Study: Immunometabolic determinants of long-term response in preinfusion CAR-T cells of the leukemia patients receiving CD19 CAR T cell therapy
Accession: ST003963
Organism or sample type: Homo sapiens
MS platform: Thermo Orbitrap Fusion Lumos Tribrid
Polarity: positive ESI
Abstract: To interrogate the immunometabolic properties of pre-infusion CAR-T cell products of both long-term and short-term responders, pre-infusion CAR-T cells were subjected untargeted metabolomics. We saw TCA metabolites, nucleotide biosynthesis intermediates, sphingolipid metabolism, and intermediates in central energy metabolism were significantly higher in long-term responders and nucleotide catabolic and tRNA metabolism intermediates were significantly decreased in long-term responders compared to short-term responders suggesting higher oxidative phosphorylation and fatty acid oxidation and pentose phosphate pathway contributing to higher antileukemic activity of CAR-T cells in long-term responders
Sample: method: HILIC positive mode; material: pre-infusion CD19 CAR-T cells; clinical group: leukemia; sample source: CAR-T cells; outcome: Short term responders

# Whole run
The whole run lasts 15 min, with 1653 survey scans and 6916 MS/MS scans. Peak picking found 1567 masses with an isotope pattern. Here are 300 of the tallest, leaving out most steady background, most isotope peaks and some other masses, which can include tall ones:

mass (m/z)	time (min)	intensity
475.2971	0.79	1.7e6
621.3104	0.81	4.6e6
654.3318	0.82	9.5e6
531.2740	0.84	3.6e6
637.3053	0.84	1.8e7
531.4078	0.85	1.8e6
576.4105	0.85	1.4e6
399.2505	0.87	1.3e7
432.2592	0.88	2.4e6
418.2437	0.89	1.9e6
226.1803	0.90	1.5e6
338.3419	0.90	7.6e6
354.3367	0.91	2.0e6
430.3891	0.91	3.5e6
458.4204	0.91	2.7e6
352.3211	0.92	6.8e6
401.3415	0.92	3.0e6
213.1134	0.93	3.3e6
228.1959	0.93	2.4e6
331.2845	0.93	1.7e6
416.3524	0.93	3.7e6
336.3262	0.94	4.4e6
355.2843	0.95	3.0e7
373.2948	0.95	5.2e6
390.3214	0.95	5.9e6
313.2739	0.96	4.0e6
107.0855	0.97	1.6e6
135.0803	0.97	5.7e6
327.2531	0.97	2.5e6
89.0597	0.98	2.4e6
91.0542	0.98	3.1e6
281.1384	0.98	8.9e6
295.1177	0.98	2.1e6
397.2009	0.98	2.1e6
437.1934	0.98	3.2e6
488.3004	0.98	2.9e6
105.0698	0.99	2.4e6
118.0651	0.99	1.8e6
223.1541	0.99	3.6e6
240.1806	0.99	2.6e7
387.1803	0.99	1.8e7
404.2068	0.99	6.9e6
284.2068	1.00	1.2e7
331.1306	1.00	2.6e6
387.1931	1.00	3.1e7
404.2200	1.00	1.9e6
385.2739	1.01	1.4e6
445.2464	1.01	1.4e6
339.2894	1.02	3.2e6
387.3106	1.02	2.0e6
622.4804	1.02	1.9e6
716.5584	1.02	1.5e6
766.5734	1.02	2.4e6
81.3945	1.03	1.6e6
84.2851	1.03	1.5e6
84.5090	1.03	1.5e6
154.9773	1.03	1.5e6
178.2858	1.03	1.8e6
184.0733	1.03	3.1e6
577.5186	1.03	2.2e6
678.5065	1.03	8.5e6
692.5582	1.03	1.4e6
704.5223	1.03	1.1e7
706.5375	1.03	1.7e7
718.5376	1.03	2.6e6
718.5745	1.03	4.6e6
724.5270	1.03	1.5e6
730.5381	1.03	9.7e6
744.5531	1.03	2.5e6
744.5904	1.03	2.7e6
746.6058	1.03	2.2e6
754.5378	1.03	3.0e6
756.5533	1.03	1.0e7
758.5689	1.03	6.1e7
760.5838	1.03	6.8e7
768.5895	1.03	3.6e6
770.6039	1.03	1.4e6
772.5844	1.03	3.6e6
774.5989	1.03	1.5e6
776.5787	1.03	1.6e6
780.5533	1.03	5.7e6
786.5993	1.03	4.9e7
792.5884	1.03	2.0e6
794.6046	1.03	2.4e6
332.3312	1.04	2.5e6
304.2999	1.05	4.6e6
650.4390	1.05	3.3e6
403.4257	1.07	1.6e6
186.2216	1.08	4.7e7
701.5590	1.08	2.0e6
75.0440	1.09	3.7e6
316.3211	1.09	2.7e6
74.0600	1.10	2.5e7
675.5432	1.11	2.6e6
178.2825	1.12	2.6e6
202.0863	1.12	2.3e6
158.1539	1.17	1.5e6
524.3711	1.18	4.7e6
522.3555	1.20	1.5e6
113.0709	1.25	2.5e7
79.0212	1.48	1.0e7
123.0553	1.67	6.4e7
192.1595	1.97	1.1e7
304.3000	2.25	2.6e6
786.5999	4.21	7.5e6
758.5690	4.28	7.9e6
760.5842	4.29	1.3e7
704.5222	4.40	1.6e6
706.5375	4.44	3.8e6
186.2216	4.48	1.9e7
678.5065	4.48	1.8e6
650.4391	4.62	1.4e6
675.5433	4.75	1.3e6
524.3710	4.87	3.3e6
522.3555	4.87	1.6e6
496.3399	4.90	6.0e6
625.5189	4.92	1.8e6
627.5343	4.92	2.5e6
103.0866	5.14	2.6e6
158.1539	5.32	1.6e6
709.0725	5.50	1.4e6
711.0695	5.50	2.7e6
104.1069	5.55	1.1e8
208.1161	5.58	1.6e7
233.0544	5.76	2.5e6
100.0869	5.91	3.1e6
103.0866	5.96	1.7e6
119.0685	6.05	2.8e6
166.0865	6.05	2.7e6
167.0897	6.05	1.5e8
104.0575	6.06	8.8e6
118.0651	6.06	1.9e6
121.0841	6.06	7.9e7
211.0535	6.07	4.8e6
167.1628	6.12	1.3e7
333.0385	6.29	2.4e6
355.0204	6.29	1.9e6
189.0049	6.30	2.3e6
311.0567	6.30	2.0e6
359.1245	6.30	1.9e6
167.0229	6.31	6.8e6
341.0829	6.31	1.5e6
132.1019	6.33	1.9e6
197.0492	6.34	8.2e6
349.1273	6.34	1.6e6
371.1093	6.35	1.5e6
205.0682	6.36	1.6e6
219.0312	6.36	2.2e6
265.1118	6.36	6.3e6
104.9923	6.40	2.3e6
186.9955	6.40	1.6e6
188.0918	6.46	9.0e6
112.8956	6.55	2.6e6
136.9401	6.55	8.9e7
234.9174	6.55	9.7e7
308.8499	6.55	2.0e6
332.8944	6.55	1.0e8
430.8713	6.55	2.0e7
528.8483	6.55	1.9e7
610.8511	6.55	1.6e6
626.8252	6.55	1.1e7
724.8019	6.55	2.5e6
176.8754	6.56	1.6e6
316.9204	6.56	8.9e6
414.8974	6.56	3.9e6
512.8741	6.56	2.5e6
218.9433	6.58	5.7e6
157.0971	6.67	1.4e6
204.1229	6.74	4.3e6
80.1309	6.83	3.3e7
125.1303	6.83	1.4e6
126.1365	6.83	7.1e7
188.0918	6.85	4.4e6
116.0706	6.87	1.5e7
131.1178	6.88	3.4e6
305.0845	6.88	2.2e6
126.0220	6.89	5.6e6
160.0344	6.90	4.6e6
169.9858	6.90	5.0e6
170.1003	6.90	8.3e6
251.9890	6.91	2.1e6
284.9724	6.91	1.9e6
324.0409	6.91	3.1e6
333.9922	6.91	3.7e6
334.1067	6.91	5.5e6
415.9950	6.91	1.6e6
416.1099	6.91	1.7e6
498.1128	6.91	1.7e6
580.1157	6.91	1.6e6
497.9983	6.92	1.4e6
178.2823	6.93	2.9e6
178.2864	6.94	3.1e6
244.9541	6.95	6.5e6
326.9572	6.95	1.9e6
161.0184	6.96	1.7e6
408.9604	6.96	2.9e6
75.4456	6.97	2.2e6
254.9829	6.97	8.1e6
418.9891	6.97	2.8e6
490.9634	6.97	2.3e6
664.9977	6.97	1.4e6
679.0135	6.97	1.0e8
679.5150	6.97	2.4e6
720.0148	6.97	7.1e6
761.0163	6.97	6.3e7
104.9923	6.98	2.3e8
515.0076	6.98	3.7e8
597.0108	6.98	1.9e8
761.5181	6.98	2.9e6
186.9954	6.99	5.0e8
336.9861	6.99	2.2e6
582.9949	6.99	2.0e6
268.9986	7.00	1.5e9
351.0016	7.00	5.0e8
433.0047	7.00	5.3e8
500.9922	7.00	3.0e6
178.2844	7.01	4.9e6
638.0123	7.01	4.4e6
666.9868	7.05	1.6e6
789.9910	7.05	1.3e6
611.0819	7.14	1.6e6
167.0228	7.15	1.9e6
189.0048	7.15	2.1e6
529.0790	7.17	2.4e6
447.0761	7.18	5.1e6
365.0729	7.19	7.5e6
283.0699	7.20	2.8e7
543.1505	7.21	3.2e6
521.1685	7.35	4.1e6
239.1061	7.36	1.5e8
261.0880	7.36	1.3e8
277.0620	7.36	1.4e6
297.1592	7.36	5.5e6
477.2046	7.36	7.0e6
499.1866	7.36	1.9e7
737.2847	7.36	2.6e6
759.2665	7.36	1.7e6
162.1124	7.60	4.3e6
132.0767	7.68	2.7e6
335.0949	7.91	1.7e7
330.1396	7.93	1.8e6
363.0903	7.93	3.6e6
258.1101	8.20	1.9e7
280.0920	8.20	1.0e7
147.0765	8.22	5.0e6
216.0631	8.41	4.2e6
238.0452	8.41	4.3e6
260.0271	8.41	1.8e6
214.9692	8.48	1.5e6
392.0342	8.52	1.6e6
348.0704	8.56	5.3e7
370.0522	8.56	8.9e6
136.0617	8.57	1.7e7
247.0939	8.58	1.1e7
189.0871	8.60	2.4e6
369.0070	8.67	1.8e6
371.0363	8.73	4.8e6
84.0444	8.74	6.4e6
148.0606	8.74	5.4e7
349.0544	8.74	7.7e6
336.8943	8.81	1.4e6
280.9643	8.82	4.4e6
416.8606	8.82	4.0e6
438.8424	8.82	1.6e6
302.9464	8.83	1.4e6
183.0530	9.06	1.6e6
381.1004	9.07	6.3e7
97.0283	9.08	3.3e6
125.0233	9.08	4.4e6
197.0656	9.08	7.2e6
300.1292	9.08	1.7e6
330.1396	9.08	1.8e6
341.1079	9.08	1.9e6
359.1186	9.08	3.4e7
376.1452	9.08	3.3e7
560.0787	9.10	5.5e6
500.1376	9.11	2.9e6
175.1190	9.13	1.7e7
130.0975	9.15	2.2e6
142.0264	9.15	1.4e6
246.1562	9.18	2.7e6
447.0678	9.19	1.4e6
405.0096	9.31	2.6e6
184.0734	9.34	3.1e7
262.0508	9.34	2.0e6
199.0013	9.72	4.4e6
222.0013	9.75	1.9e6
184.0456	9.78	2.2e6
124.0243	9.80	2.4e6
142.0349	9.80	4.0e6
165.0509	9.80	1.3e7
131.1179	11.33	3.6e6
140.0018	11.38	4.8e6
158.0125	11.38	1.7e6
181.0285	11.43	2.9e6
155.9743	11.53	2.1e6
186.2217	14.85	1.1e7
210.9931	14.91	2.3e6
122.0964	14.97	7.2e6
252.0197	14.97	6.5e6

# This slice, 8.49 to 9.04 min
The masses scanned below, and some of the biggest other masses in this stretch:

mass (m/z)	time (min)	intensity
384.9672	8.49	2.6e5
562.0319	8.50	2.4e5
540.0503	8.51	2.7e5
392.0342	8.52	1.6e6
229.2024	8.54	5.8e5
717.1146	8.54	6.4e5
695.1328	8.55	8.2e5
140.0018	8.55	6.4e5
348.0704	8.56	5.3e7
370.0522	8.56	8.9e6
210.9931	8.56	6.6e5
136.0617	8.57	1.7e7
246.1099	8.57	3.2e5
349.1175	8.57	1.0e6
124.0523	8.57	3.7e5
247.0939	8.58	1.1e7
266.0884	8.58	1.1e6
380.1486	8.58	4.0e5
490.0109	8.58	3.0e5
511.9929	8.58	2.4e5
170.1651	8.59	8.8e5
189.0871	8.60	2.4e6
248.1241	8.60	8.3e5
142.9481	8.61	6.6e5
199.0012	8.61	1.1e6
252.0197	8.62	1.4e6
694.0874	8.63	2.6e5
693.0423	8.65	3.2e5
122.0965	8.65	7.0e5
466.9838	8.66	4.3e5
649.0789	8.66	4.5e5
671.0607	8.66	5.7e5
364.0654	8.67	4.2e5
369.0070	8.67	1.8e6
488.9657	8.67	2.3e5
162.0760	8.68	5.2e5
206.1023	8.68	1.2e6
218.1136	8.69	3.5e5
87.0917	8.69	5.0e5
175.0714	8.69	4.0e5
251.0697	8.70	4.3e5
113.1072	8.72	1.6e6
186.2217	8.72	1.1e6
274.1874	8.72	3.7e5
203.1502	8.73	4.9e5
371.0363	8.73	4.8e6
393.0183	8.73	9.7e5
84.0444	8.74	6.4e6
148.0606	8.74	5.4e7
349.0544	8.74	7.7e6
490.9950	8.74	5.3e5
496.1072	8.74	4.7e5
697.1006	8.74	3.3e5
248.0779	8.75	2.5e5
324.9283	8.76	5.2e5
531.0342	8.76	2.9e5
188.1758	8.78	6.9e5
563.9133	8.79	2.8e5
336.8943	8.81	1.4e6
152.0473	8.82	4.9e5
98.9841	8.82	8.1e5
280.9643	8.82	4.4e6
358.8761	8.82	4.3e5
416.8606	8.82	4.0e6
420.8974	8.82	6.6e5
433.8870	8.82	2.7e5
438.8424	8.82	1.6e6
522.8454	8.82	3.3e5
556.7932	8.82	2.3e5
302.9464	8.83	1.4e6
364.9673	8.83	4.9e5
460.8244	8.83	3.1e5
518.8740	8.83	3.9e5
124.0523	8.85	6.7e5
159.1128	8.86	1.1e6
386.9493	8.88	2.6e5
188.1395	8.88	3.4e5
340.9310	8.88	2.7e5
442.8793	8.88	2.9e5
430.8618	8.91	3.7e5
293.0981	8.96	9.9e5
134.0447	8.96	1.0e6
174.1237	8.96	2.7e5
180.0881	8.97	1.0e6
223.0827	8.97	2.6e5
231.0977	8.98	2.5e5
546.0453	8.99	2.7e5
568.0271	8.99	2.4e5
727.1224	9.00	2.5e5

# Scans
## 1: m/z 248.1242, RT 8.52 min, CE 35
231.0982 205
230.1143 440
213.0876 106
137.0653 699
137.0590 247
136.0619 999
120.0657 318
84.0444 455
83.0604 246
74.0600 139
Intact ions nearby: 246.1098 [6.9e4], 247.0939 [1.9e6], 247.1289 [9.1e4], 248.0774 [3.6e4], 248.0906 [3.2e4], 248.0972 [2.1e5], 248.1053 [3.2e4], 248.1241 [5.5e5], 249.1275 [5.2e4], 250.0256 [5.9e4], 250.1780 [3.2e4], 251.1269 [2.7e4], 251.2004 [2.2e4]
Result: Ion C9H18N3O5+, likely [M+H]+ of C9H17N3O5; structure open. Class: Carboxylic acids and derivatives.
Chance of each structure for C9H17N3O5 [M+H]+: Glutaminyl-threonine, CC(O)C(NC(=O)C(N)CCC(N)=O)C(=O)O 0.40 | not listed 0.60
Assigned peaks: 231.0982 C9H15N2O5+ | 230.1143 C9H16N3O4+ | 213.0876 C9H13N2O4+ | 137.0590 C8H9O2+ | 120.0657 C4H10NO3+ | 84.0444 C4H6NO+ | 83.0604 C4H7N2+ | 74.0600 C3H8NO+

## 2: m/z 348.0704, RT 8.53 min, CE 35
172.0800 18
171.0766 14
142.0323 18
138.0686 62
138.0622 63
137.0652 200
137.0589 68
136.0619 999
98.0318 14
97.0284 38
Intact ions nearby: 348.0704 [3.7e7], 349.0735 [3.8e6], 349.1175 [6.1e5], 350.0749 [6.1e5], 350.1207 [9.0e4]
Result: Tentatively adenosine 5'-monophosphate, Nc1ncnc2c1ncn2C1OC(COP(=O)(O)O)C(O)C1O (C10H14N5O7P, [M+H]+). Class: Purine nucleotides.
Chance of each structure for C10H14N5O7P [M+H]+: adenosine 5'-monophosphate, Nc1ncnc2c1ncn2C1OC(COP(=O)(O)O)C(O)C1O 0.58 | 2'-Adenylic acid, Nc1ncnc2c1ncn2C1OC(CO)C(O)C1OP(=O)(O)O 0.05 | 3'-AMP, Nc1ncnc2c1ncn2C1OC(CO)C(OP(=O)(O)O)C1O 0.04 | 7-(5-O-phosphono-ribofuranosyl)-7H-purin-2-amine, N=c1nc2ncn(C3OC(COP(=O)(O)O)C(O)C3O)c2c[nH]1 0.03 | not listed 0.30
Assigned peaks: 136.0619 C5H6N5+

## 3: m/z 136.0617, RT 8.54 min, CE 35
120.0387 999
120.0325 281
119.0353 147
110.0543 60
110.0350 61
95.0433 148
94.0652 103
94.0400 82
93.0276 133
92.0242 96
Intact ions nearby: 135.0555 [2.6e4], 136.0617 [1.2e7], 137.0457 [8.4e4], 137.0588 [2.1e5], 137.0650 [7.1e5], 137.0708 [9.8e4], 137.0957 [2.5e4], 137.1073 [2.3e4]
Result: Elutes with scan 2, whose fragments include this mass, so it may be a piece broken off in the ion source. Going by this scan only: Ion formula C5H6N5+; adduct and structure open. Possibly formed in the source. Some main peaks are unassigned, so the spectrum may be mixed.

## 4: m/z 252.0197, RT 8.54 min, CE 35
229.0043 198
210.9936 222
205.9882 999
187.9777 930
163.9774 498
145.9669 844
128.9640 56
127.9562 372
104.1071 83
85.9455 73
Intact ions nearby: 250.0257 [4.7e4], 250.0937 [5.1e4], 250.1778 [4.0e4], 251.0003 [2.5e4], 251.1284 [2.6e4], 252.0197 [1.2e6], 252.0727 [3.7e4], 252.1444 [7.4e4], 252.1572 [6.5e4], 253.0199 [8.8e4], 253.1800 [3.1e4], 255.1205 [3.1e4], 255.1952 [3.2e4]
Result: Reads as inorganic or metal-containing ion.

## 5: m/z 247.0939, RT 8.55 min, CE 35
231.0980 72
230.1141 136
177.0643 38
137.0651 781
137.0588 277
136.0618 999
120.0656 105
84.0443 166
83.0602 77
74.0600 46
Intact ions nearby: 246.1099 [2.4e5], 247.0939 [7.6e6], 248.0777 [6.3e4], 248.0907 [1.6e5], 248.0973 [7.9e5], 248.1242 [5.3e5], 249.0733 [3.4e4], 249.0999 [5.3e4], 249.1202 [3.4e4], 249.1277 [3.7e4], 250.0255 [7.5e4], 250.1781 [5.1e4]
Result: Ion formula C10H11N6O2+; adduct and structure open. This scan alone may not settle the call.
Chance of each structure for C10H10N6O2 [M+H]+: Nc1ncnc2c1ncn2C1CCC(=O)NC1=O (in silico) 0.08 | O=C1CCC(C(=O)Nc2ncnc3nc[nH]c23)N1 (in silico) 0.04 | not listed 0.88
Assigned peaks: 136.0618 C5H6N5+ | 84.0443 C4H6NO+ | 83.0602 C4H7N2+

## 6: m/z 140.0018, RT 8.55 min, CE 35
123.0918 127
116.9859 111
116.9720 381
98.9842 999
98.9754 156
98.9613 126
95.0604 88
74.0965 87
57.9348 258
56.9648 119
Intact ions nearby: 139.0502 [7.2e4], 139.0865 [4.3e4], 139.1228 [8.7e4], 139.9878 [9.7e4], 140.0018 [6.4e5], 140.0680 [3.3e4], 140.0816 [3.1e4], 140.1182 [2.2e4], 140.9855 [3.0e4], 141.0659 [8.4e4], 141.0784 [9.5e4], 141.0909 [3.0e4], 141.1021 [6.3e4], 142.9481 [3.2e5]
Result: Reads as inorganic or metal-containing ion.

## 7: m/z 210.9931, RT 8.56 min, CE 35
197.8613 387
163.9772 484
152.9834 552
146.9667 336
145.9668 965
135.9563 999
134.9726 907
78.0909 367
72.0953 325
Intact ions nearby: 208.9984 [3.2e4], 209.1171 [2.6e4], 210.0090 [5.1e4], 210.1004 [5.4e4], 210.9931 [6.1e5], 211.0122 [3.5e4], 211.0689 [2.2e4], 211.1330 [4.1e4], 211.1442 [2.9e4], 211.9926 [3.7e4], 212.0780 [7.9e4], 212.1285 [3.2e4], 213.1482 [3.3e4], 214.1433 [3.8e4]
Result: Reads as inorganic or metal-containing ion.

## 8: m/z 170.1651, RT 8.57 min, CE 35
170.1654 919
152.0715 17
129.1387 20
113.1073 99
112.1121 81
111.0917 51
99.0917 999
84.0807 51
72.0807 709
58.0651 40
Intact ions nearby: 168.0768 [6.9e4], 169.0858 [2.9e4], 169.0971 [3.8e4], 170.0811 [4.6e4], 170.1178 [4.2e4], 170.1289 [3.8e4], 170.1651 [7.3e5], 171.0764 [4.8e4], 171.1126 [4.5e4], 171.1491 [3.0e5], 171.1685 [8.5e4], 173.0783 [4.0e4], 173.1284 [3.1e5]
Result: Ion C9H20N3+, likely [M+H]+ of C9H19N3; structure open.
Assigned peaks: 170.1654 precursor | 113.1073 C6H13N2+ | 112.1121 C7H14N+ | 111.0917 C6H11N2+ | 99.0917 C5H11N2+ | 84.0807 C5H10N+ | 72.0807 C4H10N+

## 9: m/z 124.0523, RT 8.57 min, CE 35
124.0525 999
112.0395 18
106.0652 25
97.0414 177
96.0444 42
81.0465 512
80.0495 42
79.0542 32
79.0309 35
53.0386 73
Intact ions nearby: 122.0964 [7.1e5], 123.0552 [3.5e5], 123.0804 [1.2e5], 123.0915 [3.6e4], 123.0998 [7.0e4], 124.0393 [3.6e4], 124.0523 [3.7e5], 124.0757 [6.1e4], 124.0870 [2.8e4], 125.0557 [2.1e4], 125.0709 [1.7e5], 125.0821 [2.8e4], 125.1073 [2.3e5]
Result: Neutral losses: HCN to 97.0414, HNCO to 81.0465. Small ions: 96.0444 C5H6NO+, 80.0495 C5H6N+, 79.0542 C6H7+, 53.0386 C4H5+.

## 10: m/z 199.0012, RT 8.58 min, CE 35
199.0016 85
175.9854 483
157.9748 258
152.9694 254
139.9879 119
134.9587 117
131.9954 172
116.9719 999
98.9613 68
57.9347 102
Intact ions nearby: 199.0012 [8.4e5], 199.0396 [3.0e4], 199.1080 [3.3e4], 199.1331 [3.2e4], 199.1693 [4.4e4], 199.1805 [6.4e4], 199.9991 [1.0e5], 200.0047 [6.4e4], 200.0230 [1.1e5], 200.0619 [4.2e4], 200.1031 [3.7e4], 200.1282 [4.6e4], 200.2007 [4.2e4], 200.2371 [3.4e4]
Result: Reads as inorganic or metal-containing ion.

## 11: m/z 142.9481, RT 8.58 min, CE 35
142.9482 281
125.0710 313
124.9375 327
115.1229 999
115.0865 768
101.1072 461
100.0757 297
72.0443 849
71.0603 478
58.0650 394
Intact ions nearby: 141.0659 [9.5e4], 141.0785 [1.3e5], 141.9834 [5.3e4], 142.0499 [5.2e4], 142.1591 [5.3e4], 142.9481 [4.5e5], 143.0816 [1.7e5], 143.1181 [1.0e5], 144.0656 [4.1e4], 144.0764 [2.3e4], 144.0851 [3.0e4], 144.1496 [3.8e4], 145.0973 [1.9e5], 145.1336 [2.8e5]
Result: Neutral losses: H2O to 124.9375.

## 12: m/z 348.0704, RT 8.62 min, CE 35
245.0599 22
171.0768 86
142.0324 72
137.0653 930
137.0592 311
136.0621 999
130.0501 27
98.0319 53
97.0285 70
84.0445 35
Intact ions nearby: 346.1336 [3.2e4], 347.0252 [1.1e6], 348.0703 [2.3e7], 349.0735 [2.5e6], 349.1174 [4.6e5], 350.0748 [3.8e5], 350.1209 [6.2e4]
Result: Likely adenosine 5'-monophosphate, Nc1ncnc2c1ncn2C1OC(COP(=O)(O)O)C(O)C1O or a close isomer (C10H14N5O7P, [M+H]+). Class: Purine nucleotides.
Chance of each structure for C10H14N5O7P [M+H]+: adenosine 5'-monophosphate, Nc1ncnc2c1ncn2C1OC(COP(=O)(O)O)C(O)C1O 0.23 | 2'-Adenylic acid, Nc1ncnc2c1ncn2C1OC(CO)C(O)C1OP(=O)(O)O 0.08 | 3'-AMP, Nc1ncnc2c1ncn2C1OC(CO)C(OP(=O)(O)O)C1O 0.04 | Alpha-adenosine monophosphate, Nc1ncnc2ncn(C3OC(COP(=O)(O)O)C(O)C3O)c12 0.03 | 7-(5-O-phosphono-ribofuranosyl)-7H-purin-2-amine, N=c1nc2ncn(C3OC(COP(=O)(O)O)C(O)C3O)c2c[nH]1 0.03 | not listed 0.59
Assigned peaks: 171.0768 C7H11N2O3+ | 136.0621 C5H6N5+ | 97.0285 C5H5O2+

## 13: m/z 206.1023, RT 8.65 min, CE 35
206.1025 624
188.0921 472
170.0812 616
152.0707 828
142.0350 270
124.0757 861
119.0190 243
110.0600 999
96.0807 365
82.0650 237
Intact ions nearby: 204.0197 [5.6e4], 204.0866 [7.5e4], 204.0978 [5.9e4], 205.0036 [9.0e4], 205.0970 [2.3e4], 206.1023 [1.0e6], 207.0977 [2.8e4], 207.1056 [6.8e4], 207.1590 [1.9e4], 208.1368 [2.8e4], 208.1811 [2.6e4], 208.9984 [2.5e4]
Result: Ion C8H16NO5+, likely [M+H]+ of C8H15NO5; structure open.
Chance of each structure for C8H15NO5 [M+H]+: NC(CCC(=O)O)C(O)CCC(=O)O (in silico) 0.06 | 3-amino-4-hydroxyoctanedioic acid, NC(CC(=O)O)C(O)CCCC(=O)O 0.03 | NC(CCCC(=O)O)C(O)CC(=O)O (in silico) 0.03 | not listed 0.88
Assigned peaks: 206.1025 precursor | 188.0921 C8H14NO4+ | 170.0812 C8H12NO3+ | 152.0707 C8H10NO2+ | 124.0757 C7H10NO+ | 110.0600 C6H8NO+ | 96.0807 C6H10N+ | 82.0650 C5H8N+

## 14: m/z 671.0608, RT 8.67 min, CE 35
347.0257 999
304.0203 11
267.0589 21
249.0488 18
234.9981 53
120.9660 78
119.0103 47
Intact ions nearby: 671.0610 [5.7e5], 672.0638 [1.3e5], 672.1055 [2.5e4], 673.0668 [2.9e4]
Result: Ion formula C18H26N4NaO18P2+; adduct and structure open. Class: Pyrimidine nucleotides.
Assigned peaks: 119.0103 C5H4NaO2+

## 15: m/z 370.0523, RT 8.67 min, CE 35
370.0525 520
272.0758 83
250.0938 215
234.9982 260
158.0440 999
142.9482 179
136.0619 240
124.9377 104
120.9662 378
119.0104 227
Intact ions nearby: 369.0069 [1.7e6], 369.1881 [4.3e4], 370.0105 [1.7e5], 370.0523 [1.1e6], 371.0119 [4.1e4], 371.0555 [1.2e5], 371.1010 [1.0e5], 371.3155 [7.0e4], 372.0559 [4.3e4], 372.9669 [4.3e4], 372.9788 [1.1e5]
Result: Comes out with scan 12, and the two masses fit one molecule, C10H14N5O7P, as [M+H]+ there and [M+Na]+ here. Putatively adenosine 5'-monophosphate (C10H14N5O7P, [M+Na]+): Nc1ncnc2c1ncn2C1OC(COP(=O)(O)O)C(O)C1O. Belongs to Nucleosides, nucleotides, and analogues / Purine nucleotides.
Assigned peaks: 370.0525 precursor | 136.0619 C5H6N5+ protonated adenine | 119.0104 C5H4NaO2+

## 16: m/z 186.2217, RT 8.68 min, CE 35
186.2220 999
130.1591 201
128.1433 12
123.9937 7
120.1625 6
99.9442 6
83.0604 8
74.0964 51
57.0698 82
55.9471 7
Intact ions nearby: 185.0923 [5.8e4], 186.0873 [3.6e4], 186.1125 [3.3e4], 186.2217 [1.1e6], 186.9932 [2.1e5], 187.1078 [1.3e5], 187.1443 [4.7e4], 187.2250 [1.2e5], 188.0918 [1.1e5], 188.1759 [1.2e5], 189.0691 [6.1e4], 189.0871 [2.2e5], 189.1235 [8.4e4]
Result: Ion formula C12H28N+; adduct and structure open. Class: Organonitrogen compounds.
Assigned peaks: 186.2220 precursor | 130.1591 C8H20N+ | 128.1433 C8H18N+ | 74.0964 C4H12N+ | 57.0698 C4H9+

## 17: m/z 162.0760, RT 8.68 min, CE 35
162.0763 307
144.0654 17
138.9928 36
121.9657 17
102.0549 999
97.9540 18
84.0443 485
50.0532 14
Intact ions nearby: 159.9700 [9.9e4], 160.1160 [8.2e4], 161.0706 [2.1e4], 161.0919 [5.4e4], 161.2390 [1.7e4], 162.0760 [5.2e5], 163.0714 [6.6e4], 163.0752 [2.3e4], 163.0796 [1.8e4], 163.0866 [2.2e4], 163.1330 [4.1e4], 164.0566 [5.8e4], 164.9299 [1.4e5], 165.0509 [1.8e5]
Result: Ion formula C6H12NO4+; adduct and structure open. Class: Carboxylic acids and derivatives.
Assigned peaks: 162.0763 precursor | 102.0549 C4H8NO2+ | 84.0443 C4H6NO+

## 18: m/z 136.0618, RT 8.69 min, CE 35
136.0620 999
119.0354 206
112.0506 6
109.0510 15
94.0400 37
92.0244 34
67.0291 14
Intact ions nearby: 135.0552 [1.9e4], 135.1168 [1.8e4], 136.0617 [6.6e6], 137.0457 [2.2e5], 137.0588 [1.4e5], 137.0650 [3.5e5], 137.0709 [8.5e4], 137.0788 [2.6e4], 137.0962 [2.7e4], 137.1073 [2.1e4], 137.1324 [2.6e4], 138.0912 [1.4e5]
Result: Appears at about the same time as scan 12, which has this ion among its fragments, so it may be a piece formed before the scan. From this scan alone: [M+H]+ of Adenine (C5H5N5); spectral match. Nc1ncnc2[nH]cnc12. Class: Imidazopyrimidines.
Assigned peaks: 136.0620 precursor | 119.0354 C5H3N4+ | 109.0510 C4H5N4+ | 94.0400 C4H4N3+ | 92.0244 C4H2N3+ | 67.0291 C3H3N2+

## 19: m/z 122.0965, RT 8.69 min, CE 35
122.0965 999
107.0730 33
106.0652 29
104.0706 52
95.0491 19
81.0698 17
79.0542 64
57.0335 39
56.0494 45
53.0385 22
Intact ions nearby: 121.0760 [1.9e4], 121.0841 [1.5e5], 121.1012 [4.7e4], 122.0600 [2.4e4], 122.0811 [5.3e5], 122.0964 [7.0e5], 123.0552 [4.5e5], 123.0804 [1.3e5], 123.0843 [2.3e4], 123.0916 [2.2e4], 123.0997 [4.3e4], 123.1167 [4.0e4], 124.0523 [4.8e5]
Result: Ion C8H12N+, likely [M+H]+ of C8H11N; structure open. Class: Pyridines and derivatives.
Chance of each structure for C8H11N [M+H]+: 2,4,6-Trimethylpyridine, Cc1cc(C)nc(C)c1 0.16 | 2,3,6-trimethylpyridine, Cc1ccc(C)c(C)n1 0.05 | not listed 0.79
Assigned peaks: 122.0965 precursor | 107.0730 C7H9N+• | 106.0652 C7H8N+ | 81.0698 C6H9+ | 79.0542 C6H7+ | 56.0494 C3H6N+ | 53.0385 C4H5+

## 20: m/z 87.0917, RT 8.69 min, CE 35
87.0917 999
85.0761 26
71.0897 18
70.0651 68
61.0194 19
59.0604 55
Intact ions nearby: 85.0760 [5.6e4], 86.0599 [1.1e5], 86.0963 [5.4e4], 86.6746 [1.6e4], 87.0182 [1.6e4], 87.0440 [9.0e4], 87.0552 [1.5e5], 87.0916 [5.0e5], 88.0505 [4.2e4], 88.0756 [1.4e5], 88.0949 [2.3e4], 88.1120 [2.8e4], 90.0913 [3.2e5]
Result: Ion formula C4H11N2+; adduct and structure open.
Chance of each structure for C4H10N2 [M+H]+: 1,3-dimethylaziridin-2-amine, CC1C(N)N1C 0.12 | 1-ethenyl-1-ethylhydrazine, C=CN(N)CC 0.09 | (3-methylaziridin-2-yl)methanamine, CC1NC1CN 0.04 | not listed 0.75
Assigned peaks: 87.0917 precursor | 70.0651 C4H8N+ | 59.0604 C2H7N2+

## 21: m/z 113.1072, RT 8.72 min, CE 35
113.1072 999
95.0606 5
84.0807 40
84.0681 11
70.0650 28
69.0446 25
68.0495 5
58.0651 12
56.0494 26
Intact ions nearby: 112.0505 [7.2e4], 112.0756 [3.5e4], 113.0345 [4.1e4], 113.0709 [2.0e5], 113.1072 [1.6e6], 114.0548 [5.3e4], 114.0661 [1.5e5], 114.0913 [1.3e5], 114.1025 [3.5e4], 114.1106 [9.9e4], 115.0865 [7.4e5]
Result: Putatively 1,4-Diazabicyclo[2.2.2]octane (C6H12N2, [M+H]+): C1CN2CCN1CC2. Compound class: Organoheterocyclic compounds / Diazinanes.
Assigned peaks: 113.1072 precursor | 84.0807 C5H10N+ | 70.0650 C4H8N+ | 58.0651 C3H8N+ | 56.0494 C3H6N+

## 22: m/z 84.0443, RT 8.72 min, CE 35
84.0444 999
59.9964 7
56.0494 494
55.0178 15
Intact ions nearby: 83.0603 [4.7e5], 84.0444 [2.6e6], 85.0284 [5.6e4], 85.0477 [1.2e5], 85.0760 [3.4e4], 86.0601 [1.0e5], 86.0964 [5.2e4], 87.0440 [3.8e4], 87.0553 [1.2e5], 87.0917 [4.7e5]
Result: Ion formula C4H6NO+; adduct and structure open. Possibly formed in the source.
Assigned peaks: 84.0444 precursor | 56.0494 C3H6N+

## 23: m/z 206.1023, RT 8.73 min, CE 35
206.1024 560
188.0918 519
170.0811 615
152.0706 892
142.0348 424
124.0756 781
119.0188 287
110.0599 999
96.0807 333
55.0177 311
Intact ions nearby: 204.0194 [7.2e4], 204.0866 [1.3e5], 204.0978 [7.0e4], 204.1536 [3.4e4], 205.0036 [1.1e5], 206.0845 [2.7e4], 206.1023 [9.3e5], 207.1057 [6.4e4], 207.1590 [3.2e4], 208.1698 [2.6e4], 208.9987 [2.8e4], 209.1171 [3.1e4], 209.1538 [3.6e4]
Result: Ion C8H16NO5+, likely [M+H]+ of C8H15NO5; structure open.
Chance of each structure for C8H15NO5 [M+H]+: NC(CCC(=O)O)C(O)CCC(=O)O (in silico) 0.06 | 3-amino-4-hydroxyoctanedioic acid, NC(CC(=O)O)C(O)CCCC(=O)O 0.03 | NC(CCCC(=O)O)C(O)CC(=O)O (in silico) 0.03 | not listed 0.88
Assigned peaks: 206.1024 precursor | 188.0918 C8H14NO4+ | 170.0811 C8H12NO3+ | 152.0706 C8H10NO2+ | 124.0756 C7H10NO+ | 110.0599 C6H8NO+ | 96.0807 C6H10N+ | 55.0177 C3H3O+

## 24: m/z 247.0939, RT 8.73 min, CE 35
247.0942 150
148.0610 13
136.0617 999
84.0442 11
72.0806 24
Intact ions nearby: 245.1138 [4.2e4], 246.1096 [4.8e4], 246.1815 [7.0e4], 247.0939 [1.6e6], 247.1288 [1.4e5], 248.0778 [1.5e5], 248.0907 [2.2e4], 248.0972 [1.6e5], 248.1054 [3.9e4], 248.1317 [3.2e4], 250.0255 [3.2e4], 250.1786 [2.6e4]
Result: Ion formula C10H11N6O2+; adduct and structure open.
Chance of each structure for C10H10N6O2 [M+H]+: Nc1ncnc2c1ncn2C1CCC(=O)NC1=O (in silico) 0.09 | O=C1CCC(C(=O)Nc2ncnc3nc[nH]c23)N1 (in silico) 0.06 | not listed 0.85
Assigned peaks: 247.0942 precursor | 136.0617 C5H6N5+

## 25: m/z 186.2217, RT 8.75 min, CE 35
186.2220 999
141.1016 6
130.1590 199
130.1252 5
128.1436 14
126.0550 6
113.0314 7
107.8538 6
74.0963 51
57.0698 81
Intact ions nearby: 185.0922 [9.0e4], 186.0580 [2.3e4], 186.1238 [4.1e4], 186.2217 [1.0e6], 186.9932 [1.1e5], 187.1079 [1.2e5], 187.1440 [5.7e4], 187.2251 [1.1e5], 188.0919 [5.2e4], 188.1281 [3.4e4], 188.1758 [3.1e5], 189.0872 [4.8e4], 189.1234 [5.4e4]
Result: Ion formula C12H28N+; adduct and structure open. Class: Organonitrogen compounds.
Assigned peaks: 186.2220 precursor | 130.1590 C8H20N+ | 128.1436 C8H18N+ | 74.0963 C4H12N+ | 57.0698 C4H9+

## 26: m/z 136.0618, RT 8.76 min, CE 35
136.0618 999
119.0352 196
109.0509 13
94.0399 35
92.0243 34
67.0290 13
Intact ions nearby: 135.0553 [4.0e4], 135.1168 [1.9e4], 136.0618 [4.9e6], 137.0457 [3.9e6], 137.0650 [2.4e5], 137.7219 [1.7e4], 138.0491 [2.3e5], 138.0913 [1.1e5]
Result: Appears at about the same time as scan 12, which has this ion among its fragments, so it may be a piece formed before the scan. Going by this scan only: Adenine, C5H5N5, [M+H]+, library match (level 2). SMILES Nc1ncnc2[nH]cnc12. (Organoheterocyclic compounds / Imidazopyrimidines).
Assigned peaks: 136.0618 precursor | 119.0352 C5H3N4+ | 109.0509 C4H5N4+ | 94.0399 C4H4N3+ | 92.0243 C4H2N3+ | 67.0290 C3H3N2+

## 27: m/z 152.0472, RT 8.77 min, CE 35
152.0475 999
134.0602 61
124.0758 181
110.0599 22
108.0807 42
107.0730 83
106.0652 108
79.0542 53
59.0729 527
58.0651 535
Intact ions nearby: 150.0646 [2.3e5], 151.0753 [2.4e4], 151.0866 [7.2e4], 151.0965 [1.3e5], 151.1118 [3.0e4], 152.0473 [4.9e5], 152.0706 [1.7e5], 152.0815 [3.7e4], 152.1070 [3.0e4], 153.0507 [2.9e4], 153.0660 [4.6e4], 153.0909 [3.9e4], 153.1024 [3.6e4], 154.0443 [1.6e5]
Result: Ion formula C6H11KNO+; adduct and structure open. This ion alone may not settle the call.
Assigned peaks: 152.0475 precursor | 79.0542 C6H7+ | 58.0651 C3H8N+

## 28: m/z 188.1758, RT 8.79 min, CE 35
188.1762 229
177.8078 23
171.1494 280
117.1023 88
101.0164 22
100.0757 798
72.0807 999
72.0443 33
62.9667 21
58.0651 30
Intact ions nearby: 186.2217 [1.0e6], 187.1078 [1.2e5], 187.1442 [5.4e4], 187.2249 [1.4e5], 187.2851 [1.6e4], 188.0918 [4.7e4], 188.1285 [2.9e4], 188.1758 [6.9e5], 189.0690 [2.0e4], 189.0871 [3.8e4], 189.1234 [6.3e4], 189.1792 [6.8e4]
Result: [M+H]+ of N1-Acetylspermidine (C9H21N3O); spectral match. CC(=O)NCCCNCCCCN. Class: Carboximidic acids and derivatives.
Assigned peaks: 188.1762 precursor | 171.1494 C9H19N2O+ | 117.1023 C5H13N2O+ (piece *NCCCNC(C)=O) | 100.0757 C5H10NO+ (piece *CCCNC(C)=O) | 72.0807 C4H10N+ (piece *CCCCN) | 72.0443 C3H6NO+ | 58.0651 C3H8N+

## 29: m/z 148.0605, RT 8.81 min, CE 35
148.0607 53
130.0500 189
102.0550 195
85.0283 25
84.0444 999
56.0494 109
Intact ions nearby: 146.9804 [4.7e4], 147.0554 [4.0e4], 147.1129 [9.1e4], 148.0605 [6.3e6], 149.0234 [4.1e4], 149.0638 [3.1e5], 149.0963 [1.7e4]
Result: [M+H]+, C5H9NO4, NC(CCC(=O)O)C(=O)O, glutamic acid [level 2]. Belongs to Organic acids and derivatives / Carboxylic acids and derivatives.
Assigned peaks: 148.0607 precursor | 130.0500 C5H8NO3+ | 102.0550 C4H8NO2+ | 85.0283 C4H5O2+ | 84.0444 C4H6NO+ | 56.0494 C3H6N+

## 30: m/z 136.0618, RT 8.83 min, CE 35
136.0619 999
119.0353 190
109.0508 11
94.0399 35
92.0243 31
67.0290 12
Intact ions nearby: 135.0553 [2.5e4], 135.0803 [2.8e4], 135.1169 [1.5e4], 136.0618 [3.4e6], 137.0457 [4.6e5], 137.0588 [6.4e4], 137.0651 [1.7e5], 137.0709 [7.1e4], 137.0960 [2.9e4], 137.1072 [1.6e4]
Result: This mass peaks at the same time as that of scan 12, which has this ion among its fragments, so it may be a piece formed before the scan. Without that clue: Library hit: Adenine; C5H5N5; [M+H]+; Nc1ncnc2[nH]cnc12. Class: Imidazopyrimidines.
Assigned peaks: 136.0619 precursor | 119.0353 C5H3N4+ | 109.0508 C4H5N4+ | 94.0399 C4H4N3+ | 92.0243 C4H2N3+ | 67.0290 C3H3N2+

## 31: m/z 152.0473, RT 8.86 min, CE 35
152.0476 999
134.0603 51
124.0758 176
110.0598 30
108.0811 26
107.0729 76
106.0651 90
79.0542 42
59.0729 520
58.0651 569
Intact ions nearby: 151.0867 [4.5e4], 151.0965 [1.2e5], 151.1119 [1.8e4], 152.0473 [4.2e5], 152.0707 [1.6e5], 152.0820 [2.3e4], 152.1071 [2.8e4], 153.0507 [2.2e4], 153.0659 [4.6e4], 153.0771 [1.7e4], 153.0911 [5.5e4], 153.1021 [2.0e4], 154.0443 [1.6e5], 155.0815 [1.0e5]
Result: Ion formula C6H11KNO+; adduct and structure open. This ion alone may not settle the call.
Assigned peaks: 152.0476 precursor | 79.0542 C6H7+ | 58.0651 C3H8N+

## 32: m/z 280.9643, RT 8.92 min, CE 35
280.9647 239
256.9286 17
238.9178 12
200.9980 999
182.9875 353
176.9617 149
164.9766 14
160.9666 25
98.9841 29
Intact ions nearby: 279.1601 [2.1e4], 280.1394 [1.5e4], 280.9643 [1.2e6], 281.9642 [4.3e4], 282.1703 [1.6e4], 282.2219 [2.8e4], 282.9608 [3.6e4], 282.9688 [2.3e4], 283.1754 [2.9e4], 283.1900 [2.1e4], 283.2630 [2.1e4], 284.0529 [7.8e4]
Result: Ranked ion formulas (unconfirmed): C4H11O8P2S+ 0.09. Neutral losses: HPO3 to 200.9980, H3PO4 to 182.9875.

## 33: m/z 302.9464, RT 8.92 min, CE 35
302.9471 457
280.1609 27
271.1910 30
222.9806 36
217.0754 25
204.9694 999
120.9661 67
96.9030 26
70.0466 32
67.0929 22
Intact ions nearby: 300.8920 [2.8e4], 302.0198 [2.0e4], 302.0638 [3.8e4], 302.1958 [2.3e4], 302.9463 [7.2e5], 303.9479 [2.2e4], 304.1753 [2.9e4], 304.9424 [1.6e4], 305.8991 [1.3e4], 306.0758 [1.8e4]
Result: Reads as inorganic or metal-containing ion. This scan alone may not settle the call.

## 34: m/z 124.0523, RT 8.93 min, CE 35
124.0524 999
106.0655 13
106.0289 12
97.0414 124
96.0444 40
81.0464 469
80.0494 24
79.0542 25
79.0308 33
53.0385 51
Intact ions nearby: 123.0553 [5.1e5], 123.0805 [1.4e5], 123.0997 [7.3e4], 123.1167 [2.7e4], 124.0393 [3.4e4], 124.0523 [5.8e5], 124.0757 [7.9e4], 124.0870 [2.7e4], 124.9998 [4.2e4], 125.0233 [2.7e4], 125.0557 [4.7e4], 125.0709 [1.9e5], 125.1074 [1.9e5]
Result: Neutral losses: HCN to 97.0414, HNCO to 81.0464. Small ions: 96.0444 C5H6NO+, 80.0494 C5H6N+, 79.0542 C6H7+, 53.0385 C4H5+.

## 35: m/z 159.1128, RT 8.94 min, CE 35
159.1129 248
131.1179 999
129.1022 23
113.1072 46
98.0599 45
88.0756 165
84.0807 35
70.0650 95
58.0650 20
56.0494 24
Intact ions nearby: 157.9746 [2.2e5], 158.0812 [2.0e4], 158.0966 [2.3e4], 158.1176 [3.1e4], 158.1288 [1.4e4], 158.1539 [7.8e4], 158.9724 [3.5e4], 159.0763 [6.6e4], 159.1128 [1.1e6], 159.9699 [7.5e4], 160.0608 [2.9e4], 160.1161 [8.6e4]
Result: [M+H]+ of C7H14N2O2, probably 4-(2-hydroxyethyl)piperazine-1-carbaldehyde, O=CN1CCN(CCO)CC1. Class: Diazinanes.
Chance of each structure for C7H14N2O2 [M+H]+: 4-(2-hydroxyethyl)piperazine-1-carbaldehyde, O=CN1CCN(CCO)CC1 0.74 | 1-(2-hydroxyethyl)-3-methylpiperazin-2-one, CC1NCCN(CCO)C1=O 0.03 | not listed 0.23
Assigned peaks: 159.1129 precursor | 131.1179 C6H15N2O+ | 113.1072 C6H13N2+ | 98.0599 C5H8NO+ | 88.0756 C4H10NO+ | 70.0650 C4H8N+

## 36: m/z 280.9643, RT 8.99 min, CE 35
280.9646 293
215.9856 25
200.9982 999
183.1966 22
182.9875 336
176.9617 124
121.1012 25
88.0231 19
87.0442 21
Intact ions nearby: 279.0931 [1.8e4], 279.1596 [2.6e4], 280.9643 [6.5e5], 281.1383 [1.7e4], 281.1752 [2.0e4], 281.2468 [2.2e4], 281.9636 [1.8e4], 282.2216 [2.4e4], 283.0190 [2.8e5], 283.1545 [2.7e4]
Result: Ranked ion formulas (unconfirmed): C4H11O8P2S+ 0.11. Neutral losses: HPO3 to 200.9982, H3PO4 to 182.9875.

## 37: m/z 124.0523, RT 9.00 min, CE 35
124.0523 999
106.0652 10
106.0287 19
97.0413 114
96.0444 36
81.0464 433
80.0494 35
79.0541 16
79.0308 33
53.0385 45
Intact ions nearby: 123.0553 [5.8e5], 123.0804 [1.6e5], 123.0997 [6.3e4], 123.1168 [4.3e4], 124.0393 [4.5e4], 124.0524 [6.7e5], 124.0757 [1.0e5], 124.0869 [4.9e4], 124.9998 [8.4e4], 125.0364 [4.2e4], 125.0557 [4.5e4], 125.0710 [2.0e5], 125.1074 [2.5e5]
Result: Neutral losses: HCN to 97.0413, HNCO to 81.0464. Small ions: 96.0444 C5H6NO+, 80.0494 C5H6N+, 53.0385 C4H5+.

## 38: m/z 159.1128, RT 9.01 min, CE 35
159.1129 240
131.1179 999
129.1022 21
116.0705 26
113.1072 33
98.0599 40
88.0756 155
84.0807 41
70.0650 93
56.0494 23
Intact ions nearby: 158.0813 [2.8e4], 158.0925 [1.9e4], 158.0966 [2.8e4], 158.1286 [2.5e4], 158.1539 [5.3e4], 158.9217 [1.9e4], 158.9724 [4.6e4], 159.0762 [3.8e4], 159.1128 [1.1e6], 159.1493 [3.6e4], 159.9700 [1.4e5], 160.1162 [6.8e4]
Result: [M+H]+ of C7H14N2O2, probably 4-(2-hydroxyethyl)piperazine-1-carbaldehyde, O=CN1CCN(CCO)CC1. Class: Diazinanes.
Chance of each structure for C7H14N2O2 [M+H]+: 4-(2-hydroxyethyl)piperazine-1-carbaldehyde, O=CN1CCN(CCO)CC1 0.74 | 1-(2-hydroxyethyl)-3-methylpiperazin-2-one, CC1NCCN(CCO)C1=O 0.03 | not listed 0.23
Assigned peaks: 159.1129 precursor | 131.1179 C6H15N2O+ | 98.0599 C5H8NO+ | 88.0756 C4H10NO+ | 84.0807 C5H10N+ | 70.0650 C4H8N+

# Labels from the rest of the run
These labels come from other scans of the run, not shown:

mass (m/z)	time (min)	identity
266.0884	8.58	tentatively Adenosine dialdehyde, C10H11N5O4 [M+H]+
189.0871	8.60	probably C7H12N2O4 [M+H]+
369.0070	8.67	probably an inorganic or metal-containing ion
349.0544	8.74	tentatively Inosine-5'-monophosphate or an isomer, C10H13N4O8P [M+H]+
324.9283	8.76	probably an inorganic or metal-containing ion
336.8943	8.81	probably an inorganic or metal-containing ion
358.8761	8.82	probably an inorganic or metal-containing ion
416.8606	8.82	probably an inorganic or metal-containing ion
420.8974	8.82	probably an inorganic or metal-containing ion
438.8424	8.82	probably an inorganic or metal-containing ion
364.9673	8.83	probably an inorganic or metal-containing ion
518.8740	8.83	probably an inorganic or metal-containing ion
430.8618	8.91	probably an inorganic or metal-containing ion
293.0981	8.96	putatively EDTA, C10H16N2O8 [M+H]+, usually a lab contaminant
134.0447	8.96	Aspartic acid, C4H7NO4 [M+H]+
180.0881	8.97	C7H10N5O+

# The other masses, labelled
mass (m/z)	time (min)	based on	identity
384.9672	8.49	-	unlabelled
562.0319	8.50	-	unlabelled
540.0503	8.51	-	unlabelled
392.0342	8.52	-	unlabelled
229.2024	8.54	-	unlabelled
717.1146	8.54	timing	probably [2M+Na]+ of the molecule that gives 348.0704 (likely adenosine 5'-monophosphate or an isomer)
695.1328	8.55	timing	probably [2M+H]+ of the molecule that gives 348.0704 (likely adenosine 5'-monophosphate or an isomer)
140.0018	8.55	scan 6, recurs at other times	probably an inorganic or metal-containing ion (perhaps background, or a peak's tail)
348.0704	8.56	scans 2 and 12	likely adenosine 5'-monophosphate or an isomer, C10H14N5O7P [M+H]+
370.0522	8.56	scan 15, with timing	probably [M+Na]+ of the molecule that gives 348.0704 (likely adenosine 5'-monophosphate or an isomer)
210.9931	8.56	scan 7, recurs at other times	probably an inorganic or metal-containing ion (perhaps background, or a peak's tail)
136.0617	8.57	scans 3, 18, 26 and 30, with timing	putatively Adenine, C5H5N5 [M+H]+, though it may just be an in-source fragment of the molecule that gives 348.0704 (likely adenosine 5'-monophosphate or an isomer)
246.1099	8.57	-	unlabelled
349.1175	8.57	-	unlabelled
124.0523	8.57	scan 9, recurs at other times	unlabelled (perhaps background, or a peak's tail)
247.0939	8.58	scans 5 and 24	probably C10H11N6O2+
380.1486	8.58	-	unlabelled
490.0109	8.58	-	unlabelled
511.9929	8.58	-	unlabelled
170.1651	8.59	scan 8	probably C9H19N3 [M+H]+
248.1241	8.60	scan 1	probably C9H17N3O5 [M+H]+
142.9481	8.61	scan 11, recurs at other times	unlabelled (perhaps background, or a peak's tail)
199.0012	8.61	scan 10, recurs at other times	probably an inorganic or metal-containing ion (perhaps background, or a peak's tail)
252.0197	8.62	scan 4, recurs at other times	probably an inorganic or metal-containing ion (perhaps background, or a peak's tail)
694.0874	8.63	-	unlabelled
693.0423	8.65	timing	probably [M+2Na-H]+ of the molecule that gives 671.0607 (C18H26N4O18P2)
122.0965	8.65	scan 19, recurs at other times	probably C8H11N [M+H]+ (perhaps background, or a peak's tail)
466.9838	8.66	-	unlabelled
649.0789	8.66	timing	probably [M+H]+ of the molecule that gives 671.0607 (C18H26N4O18P2)
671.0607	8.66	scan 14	C18H26N4NaO18P2+, which with 649.0789 and 693.0423 fits [M+Na]+ of C18H26N4O18P2
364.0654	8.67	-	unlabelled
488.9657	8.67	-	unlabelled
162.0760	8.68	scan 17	C6H12NO4+
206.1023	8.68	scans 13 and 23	probably C8H15NO5 [M+H]+
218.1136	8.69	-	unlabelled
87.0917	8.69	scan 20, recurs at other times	C4H11N2+ (perhaps background, or a peak's tail)
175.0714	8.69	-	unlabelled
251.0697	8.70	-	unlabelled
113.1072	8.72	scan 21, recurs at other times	putatively 1,4-Diazabicyclo[2.2.2]octane, C6H12N2 [M+H]+, usually a lab contaminant (perhaps background, or a peak's tail)
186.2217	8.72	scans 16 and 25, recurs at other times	C12H28N+ (perhaps background, or a peak's tail)
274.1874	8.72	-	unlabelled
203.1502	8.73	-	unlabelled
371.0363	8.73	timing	probably [M+Na]+ of the molecule that gives 349.0544 (tentatively Inosine-5'-monophosphate or an isomer)
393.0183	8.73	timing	probably [M+2Na-H]+ of the molecule that gives 349.0544 (tentatively Inosine-5'-monophosphate or an isomer)
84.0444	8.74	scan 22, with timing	C4H6NO+, probably an in-source fragment of the molecule that gives 148.0606 (putatively glutamic acid)
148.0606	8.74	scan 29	putatively glutamic acid, C5H9NO4 [M+H]+
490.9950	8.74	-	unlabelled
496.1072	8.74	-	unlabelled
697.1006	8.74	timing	probably [2M+H]+ of the molecule that gives 349.0544 (tentatively Inosine-5'-monophosphate or an isomer)
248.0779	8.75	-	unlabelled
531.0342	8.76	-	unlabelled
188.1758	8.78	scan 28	putatively N1-Acetylspermidine, C9H21N3O [M+H]+
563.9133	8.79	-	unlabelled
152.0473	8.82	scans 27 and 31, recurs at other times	probably C6H11KNO+ (perhaps background, or a peak's tail)
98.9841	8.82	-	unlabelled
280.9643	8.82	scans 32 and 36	unlabelled
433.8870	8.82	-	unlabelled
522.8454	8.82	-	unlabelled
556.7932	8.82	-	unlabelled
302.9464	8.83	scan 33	probably an inorganic or metal-containing ion
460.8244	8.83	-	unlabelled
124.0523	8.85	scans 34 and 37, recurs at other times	unlabelled (perhaps background, or a peak's tail)
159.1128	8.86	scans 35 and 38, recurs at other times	likely 4-(2-hydroxyethyl)piperazine-1-carbaldehyde, C7H14N2O2 [M+H]+, usually a lab contaminant (perhaps background, or a peak's tail)
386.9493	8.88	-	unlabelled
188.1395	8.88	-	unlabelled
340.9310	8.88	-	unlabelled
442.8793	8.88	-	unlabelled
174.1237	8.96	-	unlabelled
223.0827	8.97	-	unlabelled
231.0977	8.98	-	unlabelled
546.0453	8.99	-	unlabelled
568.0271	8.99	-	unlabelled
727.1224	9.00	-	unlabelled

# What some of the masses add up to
- At 8.56 min, 4 masses probably come from one molecule, likely adenosine 5'-monophosphate or an isomer (C10H14N5O7P): 348.0704 [M+H]+, 370.0522 [M+Na]+, 695.1328 [2M+H]+ and 717.1146 [2M+Na]+.
- At 8.66 min, 3 masses probably come from one molecule, C18H26N4O18P2: 671.0607 [M+Na]+, 649.0789 [M+H]+ and 693.0423 [M+2Na-H]+.
- At 8.74 min, 2 masses probably come from one molecule, putatively glutamic acid (C5H9NO4): 148.0606 [M+H]+ and 84.0444 fragment.
- At 8.74 min, 4 masses probably come from one molecule, tentatively Inosine-5'-monophosphate or an isomer (C10H13N4O8P): 349.0544 [M+H]+, 371.0363 [M+Na]+, 393.0183 [M+2Na-H]+ and 697.1006 [2M+H]+.